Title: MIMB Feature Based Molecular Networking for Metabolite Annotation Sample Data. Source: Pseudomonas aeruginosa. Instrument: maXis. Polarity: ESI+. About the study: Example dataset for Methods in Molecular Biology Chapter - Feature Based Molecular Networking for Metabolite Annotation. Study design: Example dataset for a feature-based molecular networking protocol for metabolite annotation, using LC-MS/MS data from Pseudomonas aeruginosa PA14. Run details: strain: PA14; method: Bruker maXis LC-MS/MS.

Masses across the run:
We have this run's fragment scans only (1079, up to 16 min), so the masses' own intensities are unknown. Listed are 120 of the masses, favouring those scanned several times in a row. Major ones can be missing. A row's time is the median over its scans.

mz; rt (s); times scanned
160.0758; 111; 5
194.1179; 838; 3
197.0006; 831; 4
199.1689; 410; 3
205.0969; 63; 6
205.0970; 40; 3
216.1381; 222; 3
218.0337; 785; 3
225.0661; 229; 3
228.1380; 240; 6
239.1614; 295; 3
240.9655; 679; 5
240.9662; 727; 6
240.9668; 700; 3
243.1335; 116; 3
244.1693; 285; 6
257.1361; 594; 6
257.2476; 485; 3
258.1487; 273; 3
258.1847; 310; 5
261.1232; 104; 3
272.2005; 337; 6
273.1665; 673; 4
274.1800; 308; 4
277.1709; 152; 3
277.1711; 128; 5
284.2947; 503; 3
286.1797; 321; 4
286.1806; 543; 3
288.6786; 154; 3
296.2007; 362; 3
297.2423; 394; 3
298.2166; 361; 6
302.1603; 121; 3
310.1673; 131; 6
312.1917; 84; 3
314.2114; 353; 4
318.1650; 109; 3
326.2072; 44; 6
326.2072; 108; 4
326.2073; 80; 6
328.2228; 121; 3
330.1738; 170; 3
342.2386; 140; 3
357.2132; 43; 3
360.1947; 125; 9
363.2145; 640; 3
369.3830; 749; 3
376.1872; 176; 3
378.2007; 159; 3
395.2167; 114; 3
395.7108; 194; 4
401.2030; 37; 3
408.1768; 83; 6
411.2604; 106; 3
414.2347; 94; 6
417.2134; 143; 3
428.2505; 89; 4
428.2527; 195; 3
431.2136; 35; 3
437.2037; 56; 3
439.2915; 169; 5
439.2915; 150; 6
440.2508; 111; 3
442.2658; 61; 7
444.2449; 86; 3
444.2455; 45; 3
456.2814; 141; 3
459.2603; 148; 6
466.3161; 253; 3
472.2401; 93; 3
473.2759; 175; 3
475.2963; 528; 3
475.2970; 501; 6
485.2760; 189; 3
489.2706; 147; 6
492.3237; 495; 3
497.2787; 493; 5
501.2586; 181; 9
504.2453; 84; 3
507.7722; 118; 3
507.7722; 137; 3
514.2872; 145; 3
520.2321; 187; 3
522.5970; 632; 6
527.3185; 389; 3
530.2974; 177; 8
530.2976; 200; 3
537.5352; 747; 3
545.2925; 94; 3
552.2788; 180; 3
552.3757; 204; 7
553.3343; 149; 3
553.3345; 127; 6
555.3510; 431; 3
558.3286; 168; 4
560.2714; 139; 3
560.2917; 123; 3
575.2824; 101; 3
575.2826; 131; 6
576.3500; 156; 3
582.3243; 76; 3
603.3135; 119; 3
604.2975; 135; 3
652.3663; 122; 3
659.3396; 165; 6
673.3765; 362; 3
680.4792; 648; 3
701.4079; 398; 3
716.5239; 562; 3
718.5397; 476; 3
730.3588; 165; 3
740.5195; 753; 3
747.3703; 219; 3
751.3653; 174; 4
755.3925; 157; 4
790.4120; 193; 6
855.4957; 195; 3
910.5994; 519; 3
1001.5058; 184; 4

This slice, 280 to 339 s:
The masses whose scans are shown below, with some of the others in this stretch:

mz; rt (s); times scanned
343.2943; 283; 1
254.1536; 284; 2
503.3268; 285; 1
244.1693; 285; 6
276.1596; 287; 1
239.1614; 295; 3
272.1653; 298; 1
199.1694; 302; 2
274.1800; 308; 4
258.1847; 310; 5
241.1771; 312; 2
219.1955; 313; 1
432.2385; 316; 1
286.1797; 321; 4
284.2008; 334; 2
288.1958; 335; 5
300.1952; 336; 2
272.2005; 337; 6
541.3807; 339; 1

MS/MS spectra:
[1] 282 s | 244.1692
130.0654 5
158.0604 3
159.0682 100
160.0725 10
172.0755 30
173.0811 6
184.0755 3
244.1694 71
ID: Best structure, with high confidence: HHQ, CCCCCCCc1cc(=O)c2ccccc2[nH]1 (C16H21NO, [M+H]+). Estimated probability 1.00. Class: Quinolines and derivatives.
Annotated peaks:
- 130.0654 = C9H8N+
- 159.0682 = C10H9NO+•
- 172.0755 = C11H10NO+ loss of C5H12
- 244.1694 = C16H22NO+ precursor
Possible structures for C16H21NO [M+H]+ (probability):
- HHQ, CCCCCCCc1cc(=O)c2ccccc2[nH]1 (1.00)
- something else (0.00)

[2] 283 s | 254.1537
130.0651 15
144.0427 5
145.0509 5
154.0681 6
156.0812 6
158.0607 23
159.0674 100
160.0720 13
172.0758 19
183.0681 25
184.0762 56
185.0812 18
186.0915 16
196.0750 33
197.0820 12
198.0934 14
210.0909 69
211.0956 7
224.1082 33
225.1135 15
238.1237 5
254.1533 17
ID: Ranked ion formulas (unconfirmed): C17H20NO+ 0.92. The first would be C17H19NO as [M+H]+. Assuming C17H20NO+: peaks explained: 238.1237 C16H16NO+, 224.1082 C15H14NO+, 210.0909 C14H12NO+, 196.0750 C13H10NO+, 186.0915 C12H12NO+, 184.0762 C12H10NO+, 172.0758 C11H10NO+, 158.0607 C10H8NO+, 156.0812 C11H10N+, 130.0651 C9H8N+. Mass differences fit C5H8 to 186.0915.

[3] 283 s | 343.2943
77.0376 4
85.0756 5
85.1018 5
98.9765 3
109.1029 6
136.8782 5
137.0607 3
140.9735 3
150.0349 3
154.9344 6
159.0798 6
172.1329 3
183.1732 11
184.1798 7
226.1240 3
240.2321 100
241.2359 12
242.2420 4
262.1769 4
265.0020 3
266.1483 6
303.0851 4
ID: Composition C19H39N2O3+; not identified further. Estimated probability 1.00. Class: Carboxylic acids and derivatives.
Annotated peaks:
- 85.0756 = C4H9N2+
- 85.1018 = C6H13+
- 159.0798 = C11H11O+
- 240.2321 = C15H30NO+

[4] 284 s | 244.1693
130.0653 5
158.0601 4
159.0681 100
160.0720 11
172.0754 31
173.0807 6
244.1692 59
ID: Best structure, with high confidence: HHQ, CCCCCCCc1cc(=O)c2ccccc2[nH]1 (C16H21NO, [M+H]+). Estimated probability 1.00. Class: Quinolines and derivatives.
Annotated peaks:
- 130.0653 = C9H8N+
- 159.0681 = C10H9NO+•
- 172.0754 = C11H10NO+ loss of C5H12
- 244.1692 = C16H22NO+ precursor
Possible structures for C16H21NO [M+H]+ (probability):
- HHQ, CCCCCCCc1cc(=O)c2ccccc2[nH]1 (1.00)
- something else (0.00)

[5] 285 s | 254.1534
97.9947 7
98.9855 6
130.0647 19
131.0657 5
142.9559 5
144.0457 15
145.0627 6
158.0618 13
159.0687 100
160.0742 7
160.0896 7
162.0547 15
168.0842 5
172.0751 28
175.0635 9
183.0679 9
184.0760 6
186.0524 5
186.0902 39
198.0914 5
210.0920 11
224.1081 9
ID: Likely formula C17H19NO ([M+H]+, ion C17H20NO+). Estimated probability 0.82.
Annotated peaks:
- 130.0647 = C9H8N+
- 144.0457 = C9H6NO+
- 159.0687 = C10H9NO+•
- 172.0751 = C11H10NO+ loss of C6H10
- 184.0760 = C12H10NO+ loss of C5H10
- 198.0914 = C13H12NO+ loss of C4H8
- 210.0920 = C14H12NO+ loss of C3H8
- 224.1081 = C15H14NO+ loss of C2H6

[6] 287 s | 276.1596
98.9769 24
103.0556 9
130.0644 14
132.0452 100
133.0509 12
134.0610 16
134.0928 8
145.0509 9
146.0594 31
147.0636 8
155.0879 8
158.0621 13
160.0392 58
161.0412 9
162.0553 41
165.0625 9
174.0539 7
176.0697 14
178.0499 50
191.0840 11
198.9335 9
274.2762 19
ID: [M+H]+ of C16H21NO3; best candidate, uncertain: 3-Heptyl-3-hydroxy-2,4(1H,3H)-quinoline-dione, CCCCCCCC1(O)C(=O)c2ccccc2N=C1O. Estimated probability 0.63.
Annotated peaks:
- 103.0556 = C8H7+
- 130.0644 = C9H8N+
- 132.0452 = C8H6NO+
- 134.0610 = C8H8NO+
- 146.0594 = C9H8NO+
- 160.0392 = C9H6NO2+
- 162.0553 = C9H8NO2+
- 178.0499 = C9H8NO3+ loss of C7H14
Possible structures for C16H21NO3 [M+H]+ (probability):
- 3-Heptyl-3-hydroxy-2,4(1H,3H)-quinoline-dione, CCCCCCCC1(O)C(=O)c2ccccc2N=C1O (0.63)
- something else (0.37)

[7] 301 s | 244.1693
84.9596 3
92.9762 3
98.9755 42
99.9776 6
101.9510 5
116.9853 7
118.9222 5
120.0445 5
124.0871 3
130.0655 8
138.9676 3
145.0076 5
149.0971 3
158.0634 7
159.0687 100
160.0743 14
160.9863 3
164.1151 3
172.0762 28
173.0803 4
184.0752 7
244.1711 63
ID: Likely formula C16H21NO ([M+H]+, ion C16H22NO+). This scan alone may not settle the call. Estimated probability 0.78.
Annotated peaks:
- 120.0445 = C7H6NO+
- 130.0655 = C9H8N+
- 159.0687 = C10H9NO+•
- 172.0762 = C11H10NO+ loss of C5H12
- 244.1711 = C16H22NO+ precursor

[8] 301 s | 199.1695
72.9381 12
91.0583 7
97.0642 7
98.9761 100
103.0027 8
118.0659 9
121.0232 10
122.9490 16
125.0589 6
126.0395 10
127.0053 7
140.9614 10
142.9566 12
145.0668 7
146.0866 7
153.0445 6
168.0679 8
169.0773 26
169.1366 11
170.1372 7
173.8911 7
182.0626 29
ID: Best ion formula, uncertain: C12H23O2+. Much of the strong signal is not assigned to this ion.

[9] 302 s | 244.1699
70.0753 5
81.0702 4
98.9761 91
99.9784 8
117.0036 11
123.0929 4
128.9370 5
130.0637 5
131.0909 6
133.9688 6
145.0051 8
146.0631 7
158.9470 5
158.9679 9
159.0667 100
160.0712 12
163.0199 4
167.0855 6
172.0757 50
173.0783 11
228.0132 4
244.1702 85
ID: Likely formula C16H21NO ([M+H]+, ion C16H22NO+).

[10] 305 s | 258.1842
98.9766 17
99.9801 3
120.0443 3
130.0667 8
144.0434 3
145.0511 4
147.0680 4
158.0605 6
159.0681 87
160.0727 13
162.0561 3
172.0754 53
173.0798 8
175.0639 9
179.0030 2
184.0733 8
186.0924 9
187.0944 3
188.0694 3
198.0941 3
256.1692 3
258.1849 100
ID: [M+H]+ of C17H23NO; best candidate, uncertain: 2-n-octyl-4-hydroxyquinoline, CCCCCCCCc1cc(=O)c2ccccc2[nH]1. Estimated probability 0.62. Class: Quinolines and derivatives.
Annotated peaks:
- 158.0605 = C10H8NO+
- 159.0681 = C10H9NO+•
- 172.0754 = C11H10NO+ loss of C6H14
- 186.0924 = C12H12NO+ loss of C5H12
- 258.1849 = C17H24NO+ precursor
Possible structures for C17H23NO [M+H]+ (probability):
- 2-n-octyl-4-hydroxyquinoline, CCCCCCCCc1cc(=O)c2ccccc2[nH]1 (0.62)
- 2-(6-methylheptyl)-1H-quinolin-4-one, CC(C)CCCCCc1cc(=O)c2ccccc2[nH]1 (0.05)
- 2-(4-methylheptyl)-1H-quinolin-4-one, CCCC(C)CCCc1cc(=O)c2ccccc2[nH]1 (0.04)
- something else (0.29)

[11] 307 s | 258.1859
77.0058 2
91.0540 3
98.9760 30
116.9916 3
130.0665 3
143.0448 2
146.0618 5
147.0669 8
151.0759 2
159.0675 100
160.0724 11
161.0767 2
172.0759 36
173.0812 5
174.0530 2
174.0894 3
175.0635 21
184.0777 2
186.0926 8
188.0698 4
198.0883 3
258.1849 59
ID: Likely formula C17H23NO ([M+H]+, ion C17H24NO+). This scan alone may not settle the call. Estimated probability 0.75.
Annotated peaks:
- 159.0675 = C10H9NO+•
- 172.0759 = C11H10NO+ loss of C6H14
- 186.0926 = C12H12NO+ loss of C5H12
- 258.1849 = C17H24NO+ precursor

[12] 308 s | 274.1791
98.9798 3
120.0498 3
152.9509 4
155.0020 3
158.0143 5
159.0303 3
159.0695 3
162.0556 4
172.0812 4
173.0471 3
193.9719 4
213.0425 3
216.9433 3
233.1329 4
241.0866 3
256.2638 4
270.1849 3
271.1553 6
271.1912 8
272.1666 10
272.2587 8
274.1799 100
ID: Composition C17H24NO2+; not identified further. This scan alone may not settle the call.

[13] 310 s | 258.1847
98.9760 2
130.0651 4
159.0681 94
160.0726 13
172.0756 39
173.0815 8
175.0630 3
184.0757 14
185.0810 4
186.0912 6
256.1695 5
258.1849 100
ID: [M+H]+ of C17H23NO; best candidate, uncertain: 2-n-octyl-4-hydroxyquinoline, CCCCCCCCc1cc(=O)c2ccccc2[nH]1. Estimated probability 0.64.
Annotated peaks:
- 159.0681 = C10H9NO+•
- 172.0756 = C11H10NO+ loss of C6H14
- 186.0912 = C12H12NO+ loss of C5H12
- 258.1849 = C17H24NO+ precursor
Possible structures for C17H23NO [M+H]+ (probability):
- 2-n-octyl-4-hydroxyquinoline, CCCCCCCCc1cc(=O)c2ccccc2[nH]1 (0.64)
- 2-(6-methylheptyl)-1H-quinolin-4-one, CC(C)CCCCCc1cc(=O)c2ccccc2[nH]1 (0.05)
- 2-(4-methylheptyl)-1H-quinolin-4-one, CCCC(C)CCCc1cc(=O)c2ccccc2[nH]1 (0.04)
- something else (0.27)

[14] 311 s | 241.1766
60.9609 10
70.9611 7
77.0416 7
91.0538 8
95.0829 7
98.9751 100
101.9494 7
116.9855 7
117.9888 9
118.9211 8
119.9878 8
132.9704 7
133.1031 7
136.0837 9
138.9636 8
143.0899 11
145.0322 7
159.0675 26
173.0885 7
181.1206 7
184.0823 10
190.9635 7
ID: Best ion formula, uncertain: C12H26NaO3+. This ion alone may not settle the call. Much of the strong signal is not assigned to this ion.

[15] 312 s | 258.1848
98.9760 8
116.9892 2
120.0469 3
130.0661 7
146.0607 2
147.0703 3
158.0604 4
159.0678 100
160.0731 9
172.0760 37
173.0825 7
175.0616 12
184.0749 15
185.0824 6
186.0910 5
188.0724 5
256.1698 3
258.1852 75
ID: [M+H]+ of C17H23NO; best candidate, uncertain: 2-n-octyl-4-hydroxyquinoline, CCCCCCCCc1cc(=O)c2ccccc2[nH]1. Estimated probability 0.63. Class: Quinolines and derivatives.
Annotated peaks:
- 130.0661 = C9H8N+
- 159.0678 = C10H9NO+•
- 172.0760 = C11H10NO+ loss of C6H14
- 186.0910 = C12H12NO+ loss of C5H12
- 258.1852 = C17H24NO+ precursor
Possible structures for C17H23NO [M+H]+ (probability):
- 2-n-octyl-4-hydroxyquinoline, CCCCCCCCc1cc(=O)c2ccccc2[nH]1 (0.63)
- 2-(6-methylheptyl)-1H-quinolin-4-one, CC(C)CCCCCc1cc(=O)c2ccccc2[nH]1 (0.05)
- 2-(4-methylheptyl)-1H-quinolin-4-one, CCCC(C)CCCc1cc(=O)c2ccccc2[nH]1 (0.04)
- something else (0.28)

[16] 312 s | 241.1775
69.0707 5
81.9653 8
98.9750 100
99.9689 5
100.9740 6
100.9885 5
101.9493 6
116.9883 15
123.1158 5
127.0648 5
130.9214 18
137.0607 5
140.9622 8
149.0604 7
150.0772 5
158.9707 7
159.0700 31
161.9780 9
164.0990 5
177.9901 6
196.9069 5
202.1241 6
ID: Best ion formula, uncertain: C12H26NaO3+. This ion alone may not settle the call. Much of the strong signal is not assigned to this ion.

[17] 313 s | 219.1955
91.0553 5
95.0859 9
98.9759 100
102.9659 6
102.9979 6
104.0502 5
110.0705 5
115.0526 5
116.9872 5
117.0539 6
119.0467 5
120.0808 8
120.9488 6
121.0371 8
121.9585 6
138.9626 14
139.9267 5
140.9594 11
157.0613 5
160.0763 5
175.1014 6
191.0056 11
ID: Best ion formula, uncertain: C12H27O3+. Much of the strong signal is not assigned to this ion.

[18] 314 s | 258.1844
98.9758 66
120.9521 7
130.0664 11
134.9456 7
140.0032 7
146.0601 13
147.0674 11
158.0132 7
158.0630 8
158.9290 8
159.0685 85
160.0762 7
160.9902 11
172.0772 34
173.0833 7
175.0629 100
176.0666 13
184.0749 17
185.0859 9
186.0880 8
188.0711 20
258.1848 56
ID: Likely formula C17H23NO ([M+H]+, ion C17H24NO+). Much of the strong signal is not assigned to this ion.

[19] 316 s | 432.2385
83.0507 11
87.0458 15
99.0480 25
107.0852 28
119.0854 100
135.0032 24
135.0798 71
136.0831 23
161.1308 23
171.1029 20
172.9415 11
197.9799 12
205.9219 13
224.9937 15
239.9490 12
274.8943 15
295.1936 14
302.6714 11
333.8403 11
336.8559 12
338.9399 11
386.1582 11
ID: Best ion formula, uncertain: C24H34NO6+. Much of the strong signal is not assigned to this ion.

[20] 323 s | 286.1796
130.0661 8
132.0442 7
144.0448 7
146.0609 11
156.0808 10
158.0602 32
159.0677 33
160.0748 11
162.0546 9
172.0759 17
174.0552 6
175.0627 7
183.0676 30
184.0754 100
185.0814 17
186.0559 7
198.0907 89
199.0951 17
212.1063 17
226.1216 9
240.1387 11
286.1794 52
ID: C18H23NO2, [M+H]+, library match (level 2). SMILES CCCCCC=CCc1c(C)c(O)c2ccccc2[n+]1[O-].
Annotated peaks:
- 130.0661 = C9H8N+
- 132.0442 = C8H6NO+
- 144.0448 = C9H6NO+
- 146.0609 = C9H8NO+
- 156.0808 = C11H10N+
- 158.0602 = C10H8NO+
- 159.0677 = C10H9NO+•
- 162.0546 = C9H8NO2+
- 172.0759 = C11H10NO+
- 174.0552 = C10H8NO2+
- 183.0676 = C12H9NO+•
- 184.0754 = C12H10NO+
- 186.0559 = C11H8NO2+
- 198.0907 = C13H12NO+ loss of C5H12O
- 212.1063 = C14H14NO+ loss of C4H10O
- 226.1216 = C15H16NO+ loss of C3H8O
- 240.1387 = C16H18NO+ loss of C2H6O
- 286.1794 = C18H24NO2+ precursor

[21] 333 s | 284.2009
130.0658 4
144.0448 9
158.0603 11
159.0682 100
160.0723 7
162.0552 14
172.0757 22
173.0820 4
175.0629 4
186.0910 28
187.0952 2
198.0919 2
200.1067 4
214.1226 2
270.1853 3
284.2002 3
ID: Likely formula C19H25NO ([M+H]+, ion C19H26NO+). Estimated probability 0.86. Class: Quinolines and derivatives.
Annotated peaks:
- 144.0448 = C9H6NO+
- 158.0603 = C10H8NO+
- 159.0682 = C10H9NO+•
- 172.0757 = C11H10NO+
- 186.0910 = C12H12NO+ loss of C7H14
- 284.2002 = C19H26NO+ precursor
Possible structures for C19H25NO [M+H]+ (probability):
- CCCCCCCC=CCc1cc(=O)c2ccccc2[nH]1 (in silico) (0.10)
- something else (0.90)

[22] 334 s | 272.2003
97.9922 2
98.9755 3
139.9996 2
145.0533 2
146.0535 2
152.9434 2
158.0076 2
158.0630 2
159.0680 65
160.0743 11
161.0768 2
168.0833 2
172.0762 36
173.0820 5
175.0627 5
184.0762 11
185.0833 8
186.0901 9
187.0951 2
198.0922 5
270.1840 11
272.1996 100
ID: Ranked ion formulas (unconfirmed): C18H26NO+ 0.72. The first would be C18H25NO as [M+H]+.

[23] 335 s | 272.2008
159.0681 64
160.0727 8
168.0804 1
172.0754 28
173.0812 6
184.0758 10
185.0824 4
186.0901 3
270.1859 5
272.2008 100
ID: [M+H]+ of C18H25NO; best candidate, uncertain: 2-Nonylquinolin-4(1h)-One, CCCCCCCCCc1cc(=O)c2ccccc2[nH]1. Estimated probability 0.65. Class: Quinolines and derivatives.
Annotated peaks:
- 159.0681 = C10H9NO+•
- 172.0754 = C11H10NO+
- 272.2008 = C18H26NO+ precursor
Possible structures for C18H25NO [M+H]+ (probability):
- 2-Nonylquinolin-4(1h)-One, CCCCCCCCCc1cc(=O)c2ccccc2[nH]1 (0.65)
- 3-methyl-2-octyl-1H-quinolin-4-one, CCCCCCCCc1[nH]c2ccccc2c(=O)c1C (0.04)
- something else (0.31)

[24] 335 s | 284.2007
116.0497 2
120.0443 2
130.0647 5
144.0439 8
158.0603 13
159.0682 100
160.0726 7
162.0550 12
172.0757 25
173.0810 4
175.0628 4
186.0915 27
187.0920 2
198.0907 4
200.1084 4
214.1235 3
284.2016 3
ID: Likely formula C19H25NO ([M+H]+, ion C19H26NO+). Estimated probability 0.87.
Annotated peaks:
- 130.0647 = C9H8N+
- 144.0439 = C9H6NO+
- 158.0603 = C10H8NO+
- 159.0682 = C10H9NO+•
- 172.0757 = C11H10NO+
- 186.0915 = C12H12NO+ loss of C7H14
- 284.2016 = C19H26NO+ precursor
Possible structures for C19H25NO [M+H]+ (probability):
- CCCCCCCC=CCc1cc(=O)c2ccccc2[nH]1 (in silico) (0.10)
- something else (0.90)

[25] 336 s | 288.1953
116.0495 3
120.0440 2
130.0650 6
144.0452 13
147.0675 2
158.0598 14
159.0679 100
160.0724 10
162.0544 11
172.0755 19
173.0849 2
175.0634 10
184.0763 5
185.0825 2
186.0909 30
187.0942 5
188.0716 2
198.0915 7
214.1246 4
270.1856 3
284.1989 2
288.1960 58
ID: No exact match. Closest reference: a known compound, CCCCCCCCCc1c(C)c(O)c2ccccc2[n+]1[O-] ([M+H]+ 302.2115), shifted by -14.0157 (-CH2). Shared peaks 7, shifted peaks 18. Likely C18H25NO2, observed as [M+H]+. Suggests one CH2 fewer (demethylated form or lower homolog). Treat the relationship as a lead only.
Annotated peaks:
- 116.0495 = C8H6N+
- 120.0440 = C7H6NO+
- 130.0650 = C9H8N+
- 144.0452 = C9H6NO+
- 158.0598 = C10H8NO+
- 159.0679 = C10H9NO+•
- 162.0544 = C9H8NO2+
- 172.0755 = C11H10NO+
- 186.0909 = C12H12NO+
- 188.0716 = C11H10NO2+
- 214.1246 = C14H16NO+ loss of C4H10O
- 270.1856 = C18H24NO+ loss of H2O
- 288.1960 = C18H26NO2+ precursor

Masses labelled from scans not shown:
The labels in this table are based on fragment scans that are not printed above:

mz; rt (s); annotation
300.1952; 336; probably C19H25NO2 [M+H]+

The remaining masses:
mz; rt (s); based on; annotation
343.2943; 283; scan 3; C19H39N2O3+
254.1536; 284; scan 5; probably C17H19NO [M+H]+
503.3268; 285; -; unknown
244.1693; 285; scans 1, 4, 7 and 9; HHQ, C16H21NO [M+H]+
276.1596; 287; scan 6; tentatively 3-Heptyl-3-hydroxy-2,4(1H,3H)-quinoline-dione, C16H21NO3 [M+H]+
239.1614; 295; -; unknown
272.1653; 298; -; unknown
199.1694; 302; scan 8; tentatively C12H23O2+ (the spectrum may be mixed)
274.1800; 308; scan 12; probably C17H24NO2+
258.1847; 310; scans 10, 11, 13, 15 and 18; tentatively 2-n-octyl-4-hydroxyquinoline, C17H23NO [M+H]+
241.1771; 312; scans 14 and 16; tentatively C12H26NaO3+ (the spectrum may be mixed)
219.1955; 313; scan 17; tentatively C12H27O3+ (the spectrum may be mixed)
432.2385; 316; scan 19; tentatively C24H34NO6+ (the spectrum may be mixed)
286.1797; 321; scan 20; putatively CCCCCC=CCc1c(C)c(O)c2ccccc2[n+]1[O-], C18H23NO2 [M+H]+
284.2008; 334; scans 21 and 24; probably C19H25NO [M+H]+
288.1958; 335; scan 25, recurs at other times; probably C18H25NO2 [M+H]+ (perhaps background, or a peak's tail)
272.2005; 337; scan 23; tentatively 2-Nonylquinolin-4(1h)-One, C18H25NO [M+H]+
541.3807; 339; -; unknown